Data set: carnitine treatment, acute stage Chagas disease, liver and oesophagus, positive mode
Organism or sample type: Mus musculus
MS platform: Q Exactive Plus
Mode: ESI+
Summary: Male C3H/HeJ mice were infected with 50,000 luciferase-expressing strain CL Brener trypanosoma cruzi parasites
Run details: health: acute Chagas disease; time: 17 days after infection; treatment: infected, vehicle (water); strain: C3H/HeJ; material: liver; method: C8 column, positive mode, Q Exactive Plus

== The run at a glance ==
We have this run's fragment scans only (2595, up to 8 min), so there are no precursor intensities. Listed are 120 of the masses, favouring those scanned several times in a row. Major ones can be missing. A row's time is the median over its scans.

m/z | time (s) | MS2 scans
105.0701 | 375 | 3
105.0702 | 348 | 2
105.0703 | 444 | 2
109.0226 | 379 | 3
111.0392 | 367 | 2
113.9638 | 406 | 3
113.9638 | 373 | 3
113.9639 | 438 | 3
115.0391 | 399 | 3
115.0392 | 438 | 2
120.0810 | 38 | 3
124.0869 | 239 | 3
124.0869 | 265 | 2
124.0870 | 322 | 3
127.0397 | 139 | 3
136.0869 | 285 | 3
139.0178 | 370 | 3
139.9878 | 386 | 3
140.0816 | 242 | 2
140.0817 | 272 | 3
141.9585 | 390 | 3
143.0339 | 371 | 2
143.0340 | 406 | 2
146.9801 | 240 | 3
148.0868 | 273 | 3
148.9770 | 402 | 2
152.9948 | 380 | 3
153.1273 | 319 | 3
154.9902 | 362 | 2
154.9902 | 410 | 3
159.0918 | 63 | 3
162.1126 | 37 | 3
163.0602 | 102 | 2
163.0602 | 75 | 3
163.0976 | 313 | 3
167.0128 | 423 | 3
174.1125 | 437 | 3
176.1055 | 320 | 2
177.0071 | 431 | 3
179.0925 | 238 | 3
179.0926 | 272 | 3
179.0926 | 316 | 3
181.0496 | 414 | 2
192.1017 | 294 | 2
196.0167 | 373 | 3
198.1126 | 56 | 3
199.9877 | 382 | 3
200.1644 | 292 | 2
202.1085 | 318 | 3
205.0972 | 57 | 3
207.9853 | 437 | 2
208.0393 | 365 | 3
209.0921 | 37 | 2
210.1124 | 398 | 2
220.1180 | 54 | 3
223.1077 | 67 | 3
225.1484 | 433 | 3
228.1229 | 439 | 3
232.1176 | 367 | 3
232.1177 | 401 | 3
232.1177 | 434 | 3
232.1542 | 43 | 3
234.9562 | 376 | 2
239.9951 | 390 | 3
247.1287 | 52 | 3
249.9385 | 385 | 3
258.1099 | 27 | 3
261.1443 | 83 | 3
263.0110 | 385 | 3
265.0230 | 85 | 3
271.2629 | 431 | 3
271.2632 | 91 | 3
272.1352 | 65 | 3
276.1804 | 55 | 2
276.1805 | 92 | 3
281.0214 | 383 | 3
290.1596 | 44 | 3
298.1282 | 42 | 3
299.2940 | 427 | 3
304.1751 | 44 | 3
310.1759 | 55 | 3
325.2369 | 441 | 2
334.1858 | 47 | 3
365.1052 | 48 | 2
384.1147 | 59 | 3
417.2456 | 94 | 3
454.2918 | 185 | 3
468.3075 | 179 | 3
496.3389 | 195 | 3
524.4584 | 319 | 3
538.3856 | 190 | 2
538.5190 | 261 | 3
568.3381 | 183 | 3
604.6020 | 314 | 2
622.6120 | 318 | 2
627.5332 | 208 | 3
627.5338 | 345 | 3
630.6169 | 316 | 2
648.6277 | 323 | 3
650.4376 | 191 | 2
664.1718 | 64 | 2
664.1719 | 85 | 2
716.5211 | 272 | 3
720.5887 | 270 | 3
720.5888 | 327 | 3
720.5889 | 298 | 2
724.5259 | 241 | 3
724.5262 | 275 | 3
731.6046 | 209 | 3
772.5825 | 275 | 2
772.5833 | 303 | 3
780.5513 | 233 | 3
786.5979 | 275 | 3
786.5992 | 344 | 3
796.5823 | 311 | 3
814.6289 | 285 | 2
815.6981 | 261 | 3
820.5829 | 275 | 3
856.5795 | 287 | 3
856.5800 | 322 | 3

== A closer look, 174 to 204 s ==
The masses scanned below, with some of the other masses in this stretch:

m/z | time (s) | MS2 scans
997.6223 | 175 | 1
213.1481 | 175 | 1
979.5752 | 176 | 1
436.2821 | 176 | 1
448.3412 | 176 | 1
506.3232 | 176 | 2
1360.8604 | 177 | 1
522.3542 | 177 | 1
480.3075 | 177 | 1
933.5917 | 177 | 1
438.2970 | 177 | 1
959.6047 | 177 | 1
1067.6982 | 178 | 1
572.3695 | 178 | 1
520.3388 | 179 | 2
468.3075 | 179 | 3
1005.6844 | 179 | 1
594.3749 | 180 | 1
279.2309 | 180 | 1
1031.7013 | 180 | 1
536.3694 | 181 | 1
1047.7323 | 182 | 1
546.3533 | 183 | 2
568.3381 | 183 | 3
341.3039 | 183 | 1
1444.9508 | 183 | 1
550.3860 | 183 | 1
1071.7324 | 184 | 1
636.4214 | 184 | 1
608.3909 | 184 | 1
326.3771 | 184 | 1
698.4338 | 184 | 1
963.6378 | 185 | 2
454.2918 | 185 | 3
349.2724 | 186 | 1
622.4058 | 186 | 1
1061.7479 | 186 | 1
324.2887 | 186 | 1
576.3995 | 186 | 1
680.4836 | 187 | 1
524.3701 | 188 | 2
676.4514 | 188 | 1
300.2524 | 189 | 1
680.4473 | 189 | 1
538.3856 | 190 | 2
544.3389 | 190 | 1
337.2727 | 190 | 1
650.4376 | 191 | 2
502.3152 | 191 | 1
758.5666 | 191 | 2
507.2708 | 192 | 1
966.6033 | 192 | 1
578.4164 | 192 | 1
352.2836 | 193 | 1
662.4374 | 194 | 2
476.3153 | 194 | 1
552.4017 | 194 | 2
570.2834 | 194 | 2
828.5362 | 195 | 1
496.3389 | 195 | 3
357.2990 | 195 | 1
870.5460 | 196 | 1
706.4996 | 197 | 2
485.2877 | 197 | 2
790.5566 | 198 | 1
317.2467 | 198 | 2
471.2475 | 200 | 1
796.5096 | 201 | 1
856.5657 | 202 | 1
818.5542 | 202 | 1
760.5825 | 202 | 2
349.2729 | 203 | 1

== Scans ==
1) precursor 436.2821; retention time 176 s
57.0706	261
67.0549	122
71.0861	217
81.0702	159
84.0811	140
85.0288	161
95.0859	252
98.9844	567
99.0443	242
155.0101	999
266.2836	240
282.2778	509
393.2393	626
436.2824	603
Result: Tentatively the lipid LPE 16:0 (C21H44NO7P, [M+H-H2O]+). Confidence 0.70.
Peak assignments: 57.0706 = C4H9+; 67.0549 = C5H7+; 71.0861 = C5H11+; 81.0702 = C6H9+; 84.0811 = C5H10N+; 85.0288 = C4H5O2+; 95.0859 = C7H11+; 98.9844 = H4O4P+; 99.0443 = C5H7O2+; 155.0101 = C3H8O5P+; 266.2836 = C18H36N+; 393.2393 = C19H38O6P+ (C2H5N lost); 436.2824 = precursor

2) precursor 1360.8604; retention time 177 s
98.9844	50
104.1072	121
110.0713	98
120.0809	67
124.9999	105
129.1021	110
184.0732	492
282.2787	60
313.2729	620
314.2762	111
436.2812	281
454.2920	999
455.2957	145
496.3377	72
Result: Small ions: 120.0809 C8H10N+, 110.0713 C5H8N3+, 104.1072 C5H14NO+. Formula: undetermined. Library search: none.

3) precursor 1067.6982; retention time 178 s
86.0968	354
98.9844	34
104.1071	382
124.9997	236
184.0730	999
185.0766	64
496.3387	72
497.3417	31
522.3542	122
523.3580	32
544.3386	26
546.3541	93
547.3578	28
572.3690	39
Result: Small ions: 104.1071 C5H14NO+, 86.0968 C5H12N+. Commonly read as 104.1071 (choline), though other structures fit. Formula: undetermined. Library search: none.

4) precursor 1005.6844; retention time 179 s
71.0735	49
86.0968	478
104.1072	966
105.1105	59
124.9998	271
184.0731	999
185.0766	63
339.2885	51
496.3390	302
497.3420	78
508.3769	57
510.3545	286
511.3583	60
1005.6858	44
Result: Small ions: 104.1072 C5H14NO+, 86.0968 C5H12N+. Commonly read as 104.1072 (choline), though other structures fit. Formula: undetermined. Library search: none.

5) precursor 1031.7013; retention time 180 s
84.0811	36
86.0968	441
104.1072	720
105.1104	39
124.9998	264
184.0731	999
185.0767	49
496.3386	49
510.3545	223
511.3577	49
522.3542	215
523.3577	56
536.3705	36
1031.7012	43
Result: Small ions: 104.1072 C5H14NO+, 86.0968 C5H12N+. Commonly read as 104.1072 (choline), though other structures fit. Formula: undetermined. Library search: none.

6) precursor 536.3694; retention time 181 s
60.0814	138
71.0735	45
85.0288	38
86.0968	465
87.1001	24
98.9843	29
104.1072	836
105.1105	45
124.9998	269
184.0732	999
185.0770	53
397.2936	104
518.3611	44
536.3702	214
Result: Fragments are those of a lysophosphatidylcholine. Mass fits LPC 19:1, C27H54NO7P, as [M+H]+.
Peak assignments: 60.0814 = C3H10N+; 86.0968 = C5H12N+; 104.1072 = C5H14NO+; 124.9998 = C2H6O4P+; 184.0732 = C5H15NO4P+; 518.3611 = C27H53NO6P+ (H2O lost); 536.3702 = precursor

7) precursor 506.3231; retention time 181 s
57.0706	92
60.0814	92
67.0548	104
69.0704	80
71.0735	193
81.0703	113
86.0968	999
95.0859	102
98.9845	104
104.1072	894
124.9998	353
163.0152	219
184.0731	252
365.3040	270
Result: Ion formula C25H49NO7P+; adduct and structure open. Confidence 1.00.
Peak assignments: 57.0706 = C4H9+; 60.0814 = C3H10N+; 67.0548 = C5H7+; 69.0704 = C5H9+; 81.0703 = C6H9+; 86.0968 = C5H12N+; 95.0859 = C7H11+; 98.9845 = H4O4P+; 104.1072 = C5H14NO+; 124.9998 = C2H6O4P+; 163.0152 = C5H8O4P+; 184.0731 = C5H15NO4P+; 365.3040 = C23H41O3+

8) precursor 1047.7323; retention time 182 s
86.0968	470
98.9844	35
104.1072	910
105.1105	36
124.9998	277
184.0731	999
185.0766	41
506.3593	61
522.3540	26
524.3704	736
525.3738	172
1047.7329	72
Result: Ion formula C52H109N2O14P2+; adduct and structure open. Confidence 0.99. Class: Glycerophospholipids.
Peak assignments: 86.0968 = C5H12N+; 104.1072 = C5H14NO+; 124.9998 = C2H6O4P+; 184.0731 = C5H15NO4P+; 506.3593 = C26H53NO6P+; 1047.7329 = precursor

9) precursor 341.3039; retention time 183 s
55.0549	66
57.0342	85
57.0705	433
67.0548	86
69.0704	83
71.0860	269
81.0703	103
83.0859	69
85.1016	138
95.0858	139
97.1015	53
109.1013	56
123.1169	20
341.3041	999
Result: Ion formula C21H41O3+; adduct and structure open. Confidence 1.00.
Peak assignments: 55.0549 = C4H7+; 57.0342 = C3H5O+; 57.0705 = C4H9+; 67.0548 = C5H7+; 69.0704 = C5H9+; 71.0860 = C5H11+; 81.0703 = C6H9+; 83.0859 = C6H11+; 85.1016 = C6H13+; 95.0858 = C7H11+; 97.1015 = C7H13+; 109.1013 = C8H13+; 123.1169 = C9H15+; 341.3041 = precursor

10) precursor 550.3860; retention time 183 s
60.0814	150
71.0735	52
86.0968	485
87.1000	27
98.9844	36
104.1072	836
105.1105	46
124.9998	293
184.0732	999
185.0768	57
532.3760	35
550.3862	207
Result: Level 3: LPC 20:1 | C28H56NO7P | [M+H]+.
Peak assignments: 60.0814 = C3H10N+; 86.0968 = C5H12N+; 104.1072 = C5H14NO+; 124.9998 = C2H6O4P+; 184.0732 = C5H15NO4P+; 550.3862 = precursor

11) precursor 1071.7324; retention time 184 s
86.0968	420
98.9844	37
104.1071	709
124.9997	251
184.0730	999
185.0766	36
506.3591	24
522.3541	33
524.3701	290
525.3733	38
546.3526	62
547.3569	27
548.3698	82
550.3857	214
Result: Appears at about the same time as scan 6, and the two masses fit one molecule, C27H54NO7P, as [M+H]+ there and [2M+H]+ here. [2M+H]+ of LPC 19:1, C27H54NO7P. This ion alone may not settle the call. Confidence 0.92.
Peak assignments: 86.0968 = C5H12N+; 104.1071 = C5H14NO+; 124.9997 = C2H6O4P+; 184.0730 = C5H15NO4P+

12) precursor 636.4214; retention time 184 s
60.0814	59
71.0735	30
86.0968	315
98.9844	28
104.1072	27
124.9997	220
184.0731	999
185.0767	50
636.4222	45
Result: Ion formula C32H63NO9P+; adduct and structure open. Confidence 0.99. Class: Glycerophospholipids.
Peak assignments: 60.0814 = C3H10N+; 86.0968 = C5H12N+; 124.9997 = C2H6O4P+; 184.0731 = C5H15NO4P+; 636.4222 = precursor

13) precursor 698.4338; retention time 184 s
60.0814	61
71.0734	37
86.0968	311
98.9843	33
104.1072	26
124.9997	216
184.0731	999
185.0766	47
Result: Ion formula C35H66NNaO9P+; adduct and structure open. This ion alone may not settle the call. Confidence 0.91.
Peak assignments: 60.0814 = C3H10N+; 86.0968 = C5H12N+

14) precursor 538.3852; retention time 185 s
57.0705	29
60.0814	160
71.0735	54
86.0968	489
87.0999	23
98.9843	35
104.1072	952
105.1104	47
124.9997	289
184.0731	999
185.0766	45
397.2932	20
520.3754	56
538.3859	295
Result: Level 3: LPC 19:0 | C27H56NO7P | [M+H]+.
Peak assignments: 60.0814 = C3H10N+; 86.0968 = C5H12N+; 104.1072 = C5H14NO+; 124.9997 = C2H6O4P+; 184.0731 = C5H15NO4P+; 520.3754 = C27H55NO6P+ (H2O lost); 538.3859 = precursor

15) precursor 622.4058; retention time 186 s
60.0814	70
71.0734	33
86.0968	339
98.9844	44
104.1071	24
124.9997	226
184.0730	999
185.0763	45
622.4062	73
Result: Likely formula C31H61NO9P ([M]+, ion C31H61NO9P+). Confidence 0.96. Class: Glycerophospholipids.
Peak assignments: 60.0814 = C3H10N+; 86.0968 = C5H12N+; 98.9844 = H4O4P+; 124.9997 = C2H6O4P+; 184.0730 = C5H15NO4P+; 622.4062 = precursor

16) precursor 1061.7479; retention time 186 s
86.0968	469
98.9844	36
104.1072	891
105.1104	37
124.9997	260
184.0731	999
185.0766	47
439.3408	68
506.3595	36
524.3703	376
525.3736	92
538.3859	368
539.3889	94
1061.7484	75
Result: Small ions: 104.1072 C5H14NO+, 86.0968 C5H12N+. Commonly read as 104.1072 (choline), though other structures fit. Formula: undetermined. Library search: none.

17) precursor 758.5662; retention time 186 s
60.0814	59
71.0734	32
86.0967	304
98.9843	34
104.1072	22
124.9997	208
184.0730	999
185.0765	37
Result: phosphatidylcholine; PC 34:2; C42H80NO8P; [M+H]+.
Peak assignments: 60.0814 = C3H10N+; 86.0967 = C5H12N+; 124.9997 = C2H6O4P+; 184.0730 = C5H15NO4P+

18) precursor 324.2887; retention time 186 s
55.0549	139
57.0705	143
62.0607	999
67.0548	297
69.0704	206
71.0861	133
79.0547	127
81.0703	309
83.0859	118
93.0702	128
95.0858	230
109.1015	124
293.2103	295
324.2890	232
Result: Lipid: NAE 18:2 (C20H37NO2, [M+H]+).
Peak assignments: 55.0549 = C4H7+; 57.0705 = C4H9+; 62.0607 = C2H8NO+; 67.0548 = C5H7+; 69.0704 = C5H9+; 71.0861 = C5H11+; 79.0547 = C6H7+; 81.0703 = C6H9+; 83.0859 = C6H11+; 93.0702 = C7H9+; 95.0858 = C7H11+; 109.1015 = C8H13+; 324.2890 = precursor

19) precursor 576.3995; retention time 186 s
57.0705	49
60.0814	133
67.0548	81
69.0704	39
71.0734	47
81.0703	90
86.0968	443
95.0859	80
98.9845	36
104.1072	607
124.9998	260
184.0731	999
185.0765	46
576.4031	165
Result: lysophosphatidylcholine; LPC 22:2; C30H58NO7P; [M+H]+.
Peak assignments: 57.0705 = C4H9+; 60.0814 = C3H10N+; 67.0548 = C5H7+; 81.0703 = C6H9+; 86.0968 = C5H12N+; 95.0859 = C7H11+; 104.1072 = C5H14NO+; 124.9998 = C2H6O4P+; 184.0731 = C5H15NO4P+; 576.4031 = precursor

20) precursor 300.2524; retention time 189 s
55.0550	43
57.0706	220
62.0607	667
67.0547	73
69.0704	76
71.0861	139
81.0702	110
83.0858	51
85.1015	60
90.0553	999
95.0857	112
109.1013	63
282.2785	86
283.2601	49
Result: Likely formula C17H33NO3 ([M+H]+, ion C17H34NO3+). Confidence 0.98. Class: Carboxylic acids and derivatives.
Peak assignments: 55.0550 = C4H7+; 57.0706 = C4H9+; 62.0607 = C2H8NO+; 67.0547 = C5H7+; 69.0704 = C5H9+; 71.0861 = C5H11+; 81.0702 = C6H9+; 83.0858 = C6H11+; 85.1015 = C6H13+; 90.0553 = C3H8NO2+; 95.0857 = C7H11+; 109.1013 = C8H13+

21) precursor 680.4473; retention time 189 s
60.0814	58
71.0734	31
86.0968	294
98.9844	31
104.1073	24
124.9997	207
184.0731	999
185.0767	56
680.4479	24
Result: Ion formula C34H67NO10P+; adduct and structure open. Confidence 0.99. Class: Glycerophospholipids.
Peak assignments: 60.0814 = C3H10N+; 86.0968 = C5H12N+; 124.9997 = C2H6O4P+; 184.0731 = C5H15NO4P+; 680.4479 = precursor

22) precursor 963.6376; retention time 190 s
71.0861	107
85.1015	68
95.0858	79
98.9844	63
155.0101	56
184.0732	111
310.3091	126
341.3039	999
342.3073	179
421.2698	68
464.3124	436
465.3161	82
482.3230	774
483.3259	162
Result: Ion formula C46H97N2O14P2+; adduct and structure open. Confidence 0.95.
Peak assignments: 71.0861 = C5H11+; 85.1015 = C6H13+; 95.0858 = C7H11+; 98.9844 = H4O4P+; 155.0101 = C3H8O5P+; 184.0732 = C5H15NO4P+; 341.3039 = C21H41O3+; 421.2698 = C23H37N2O5+; 464.3124 = C23H47NO6P+

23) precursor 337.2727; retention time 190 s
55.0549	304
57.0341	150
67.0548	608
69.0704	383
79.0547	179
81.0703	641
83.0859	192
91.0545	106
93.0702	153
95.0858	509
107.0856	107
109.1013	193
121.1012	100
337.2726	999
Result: Ion formula C21H37O3+; adduct and structure open. Confidence 1.00.
Peak assignments: 55.0549 = C4H7+; 57.0341 = C3H5O+; 67.0548 = C5H7+; 69.0704 = C5H9+; 79.0547 = C6H7+; 81.0703 = C6H9+; 83.0859 = C6H11+; 91.0545 = C7H7+; 93.0702 = C7H9+; 95.0858 = C7H11+; 107.0856 = C8H11+; 109.1013 = C8H13+; 121.1012 = C9H13+; 337.2726 = precursor

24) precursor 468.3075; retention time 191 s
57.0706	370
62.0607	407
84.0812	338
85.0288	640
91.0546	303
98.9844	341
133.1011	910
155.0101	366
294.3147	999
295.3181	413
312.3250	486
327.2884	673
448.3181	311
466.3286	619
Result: Ion formula C22H47NO7P+; adduct and structure open. Confidence 0.99.
Peak assignments: 57.0706 = C4H9+; 62.0607 = C2H8NO+; 84.0812 = C5H10N+; 85.0288 = C4H5O2+; 91.0546 = C7H7+; 98.9844 = H4O4P+; 133.1011 = C10H13+; 155.0101 = C3H8O5P+; 294.3147 = C20H40N+; 327.2884 = C20H39O3+

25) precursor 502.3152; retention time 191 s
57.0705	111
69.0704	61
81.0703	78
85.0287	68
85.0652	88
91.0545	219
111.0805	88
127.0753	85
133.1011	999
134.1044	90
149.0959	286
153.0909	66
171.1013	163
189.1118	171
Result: Level 3: C29H40O6 | [M+NH4]+ | CCCc1ccc(C2OC(C(O)CO)C3OC(c4ccc(CCC)cc4)OC(CCC)C3O2)cc1 or isomer.
Peak assignments: 85.0652 = C5H9O+; 91.0545 = C7H7+; 133.1011 = C10H13+; 149.0959 = C10H13O+; 153.0909 = C9H13O2+; 171.1013 = C9H15O3+; 189.1118 = C9H17O4+

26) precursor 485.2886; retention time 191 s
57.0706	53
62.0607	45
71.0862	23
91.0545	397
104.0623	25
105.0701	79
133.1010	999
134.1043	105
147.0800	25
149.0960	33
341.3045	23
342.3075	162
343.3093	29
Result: [M+H]+ of C29H40O6; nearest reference OC(CO)C1OC(c2ccc(CCC)cc2)OC2C(CCC)OC(c3ccc(CCC)cc3)OC12, or a close isomer.
Peak assignments: 91.0545 = C7H7+; 105.0701 = C8H9+; 133.1010 = C10H13+; 147.0800 = C10H11O+; 149.0960 = C10H13O+

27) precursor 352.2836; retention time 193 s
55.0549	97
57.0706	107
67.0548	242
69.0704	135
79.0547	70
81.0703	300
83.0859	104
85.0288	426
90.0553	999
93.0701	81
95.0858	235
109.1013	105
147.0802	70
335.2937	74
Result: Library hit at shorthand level: FA 18:2 amide of alanine | C21H37NO3 | [M+H]+. The chain is known only by its carbons and double bonds.
Peak assignments: 55.0549 = C4H7+; 57.0706 = C4H9+; 67.0548 = C5H7+; 69.0704 = C5H9+; 79.0547 = C6H7+; 81.0703 = C6H9+; 83.0859 = C6H11+; 90.0553 = C3H8NO2+; 93.0701 = C7H9+; 95.0858 = C7H11+; 109.1013 = C8H13+

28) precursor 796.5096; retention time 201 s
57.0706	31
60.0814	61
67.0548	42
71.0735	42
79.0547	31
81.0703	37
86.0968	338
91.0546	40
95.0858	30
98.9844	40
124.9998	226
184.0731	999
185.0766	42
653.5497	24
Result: Small ions: 86.0968 C5H12N+, 60.0814 C3H10N+. Formula: undetermined. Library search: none.

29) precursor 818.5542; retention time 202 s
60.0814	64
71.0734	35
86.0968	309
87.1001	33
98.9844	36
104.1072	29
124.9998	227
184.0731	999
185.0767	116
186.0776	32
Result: Small ions: 86.0968 C5H12N+, 60.0814 C3H10N+. Formula: undetermined. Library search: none.

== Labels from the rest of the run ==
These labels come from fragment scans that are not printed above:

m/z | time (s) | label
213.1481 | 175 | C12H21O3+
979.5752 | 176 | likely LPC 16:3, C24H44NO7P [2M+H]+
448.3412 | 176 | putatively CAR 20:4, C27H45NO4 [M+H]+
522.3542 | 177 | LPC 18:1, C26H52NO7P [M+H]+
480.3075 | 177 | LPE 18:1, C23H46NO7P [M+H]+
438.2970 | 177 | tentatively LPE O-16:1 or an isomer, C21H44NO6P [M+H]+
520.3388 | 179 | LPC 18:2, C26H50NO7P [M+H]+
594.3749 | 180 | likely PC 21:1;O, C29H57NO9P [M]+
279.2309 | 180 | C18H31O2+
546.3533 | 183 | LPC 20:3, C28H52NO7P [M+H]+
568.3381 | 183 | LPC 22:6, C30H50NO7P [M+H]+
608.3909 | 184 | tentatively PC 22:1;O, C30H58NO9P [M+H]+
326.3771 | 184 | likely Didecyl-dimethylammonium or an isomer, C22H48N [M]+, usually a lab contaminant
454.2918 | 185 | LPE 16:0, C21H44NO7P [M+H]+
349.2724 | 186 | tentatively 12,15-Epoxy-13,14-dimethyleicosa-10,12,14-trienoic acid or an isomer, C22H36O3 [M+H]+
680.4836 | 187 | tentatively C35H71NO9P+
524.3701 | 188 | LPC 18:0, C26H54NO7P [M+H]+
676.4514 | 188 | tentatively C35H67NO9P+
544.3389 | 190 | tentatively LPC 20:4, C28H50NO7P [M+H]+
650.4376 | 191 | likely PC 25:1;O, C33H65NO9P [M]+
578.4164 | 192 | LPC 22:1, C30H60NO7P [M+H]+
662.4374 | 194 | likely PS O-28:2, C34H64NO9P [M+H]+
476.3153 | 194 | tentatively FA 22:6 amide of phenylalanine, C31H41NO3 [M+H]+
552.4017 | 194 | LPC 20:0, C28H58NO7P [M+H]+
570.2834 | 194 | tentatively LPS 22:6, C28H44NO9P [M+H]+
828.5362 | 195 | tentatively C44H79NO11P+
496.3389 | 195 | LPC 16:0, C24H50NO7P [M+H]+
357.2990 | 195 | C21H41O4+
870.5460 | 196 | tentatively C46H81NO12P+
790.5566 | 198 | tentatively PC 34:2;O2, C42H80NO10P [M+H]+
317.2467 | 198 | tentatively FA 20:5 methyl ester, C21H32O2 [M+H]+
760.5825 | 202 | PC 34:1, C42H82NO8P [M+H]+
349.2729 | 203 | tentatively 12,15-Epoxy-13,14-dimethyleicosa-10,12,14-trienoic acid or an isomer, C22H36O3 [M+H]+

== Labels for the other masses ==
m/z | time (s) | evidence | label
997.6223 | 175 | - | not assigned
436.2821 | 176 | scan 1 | tentatively LPE 16:0, C21H44NO7P [M+H-H2O]+
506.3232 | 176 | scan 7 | C25H49NO7P+
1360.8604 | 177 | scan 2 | not assigned
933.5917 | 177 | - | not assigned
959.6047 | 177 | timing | probably [2M+H]+ of the molecule that gives 480.3075 (LPE 18:1)
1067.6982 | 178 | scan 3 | not assigned
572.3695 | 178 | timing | probably [M+Na]+ of the molecule that gives 550.3860 (LPC 20:1)
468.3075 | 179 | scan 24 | C22H47NO7P+
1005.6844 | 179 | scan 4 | not assigned
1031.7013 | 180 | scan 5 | not assigned
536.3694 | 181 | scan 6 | LPC 19:1, C27H54NO7P [M+H]+
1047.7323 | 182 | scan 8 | C52H109N2O14P2+
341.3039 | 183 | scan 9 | C21H41O3+
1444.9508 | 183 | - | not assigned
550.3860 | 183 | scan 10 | LPC 20:1, C28H56NO7P [M+H]+
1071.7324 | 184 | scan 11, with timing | probably [2M+H]+ of the molecule that gives 536.3694 (LPC 19:1)
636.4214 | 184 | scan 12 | C32H63NO9P+
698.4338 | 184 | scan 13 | probably C35H66NNaO9P+
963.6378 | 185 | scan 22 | C46H97N2O14P2+
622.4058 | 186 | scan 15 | probably C31H61NO9P [M]+
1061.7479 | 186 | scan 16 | not assigned
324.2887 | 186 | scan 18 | NAE 18:2, C20H37NO2 [M+H]+
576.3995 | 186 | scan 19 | LPC 22:2, C30H58NO7P [M+H]+
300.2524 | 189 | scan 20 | probably C17H33NO3 [M+H]+
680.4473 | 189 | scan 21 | C34H67NO10P+
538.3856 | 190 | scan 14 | LPC 19:0, C27H56NO7P [M+H]+
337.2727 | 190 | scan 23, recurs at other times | C21H37O3+ (perhaps background, or a peak's tail)
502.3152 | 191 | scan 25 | tentatively CCCc1ccc(C2OC(C(O)CO)C3OC(c4ccc(CCC)cc4)OC(CCC)C3O2)cc1 or an isomer, C29H40O6 [M+NH4]+
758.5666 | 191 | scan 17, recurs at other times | PC 34:2, C42H80NO8P [M+H]+ (perhaps background, or a peak's tail)
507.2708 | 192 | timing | probably [M+Na]+ of the molecule that gives 502.3152 (C29H40O6)
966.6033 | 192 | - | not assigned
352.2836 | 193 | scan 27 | putatively FA 18:2 amide of alanine, C21H37NO3 [M+H]+
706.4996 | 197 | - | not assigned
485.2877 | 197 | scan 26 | tentatively CCCc1ccc(C2OC(C(O)CO)C3OC(c4ccc(CCC)cc4)OC(CCC)C3O2)cc1 or an isomer, C29H40O6 [M+H]+
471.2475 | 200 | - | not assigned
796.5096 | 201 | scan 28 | not assigned
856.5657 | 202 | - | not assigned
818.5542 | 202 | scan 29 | not assigned

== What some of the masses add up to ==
- At 177 s, 2 masses probably come from one molecule, LPE 18:1 (C23H46NO7P): 480.3075 [M+H]+ and 959.6047 [2M+H]+.
- At 181 s, 2 masses probably come from one molecule, LPC 19:1 (C27H54NO7P): 536.3694 [M+H]+ and 1071.7324 [2M+H]+.
- At 183 s, 2 masses probably come from one molecule, LPC 20:1 (C28H56NO7P): 550.3860 [M+H]+ and 572.3695 [M+Na]+.
- At 191 s, 2 masses probably come from one molecule, tentatively CCCc1ccc(C2OC(C(O)CO)C3OC(c4ccc(CCC)cc4)OC(CCC)C3O2)cc1 or an isomer (C29H40O6): 502.3152 [M+NH4]+ and 507.2708 [M+Na]+.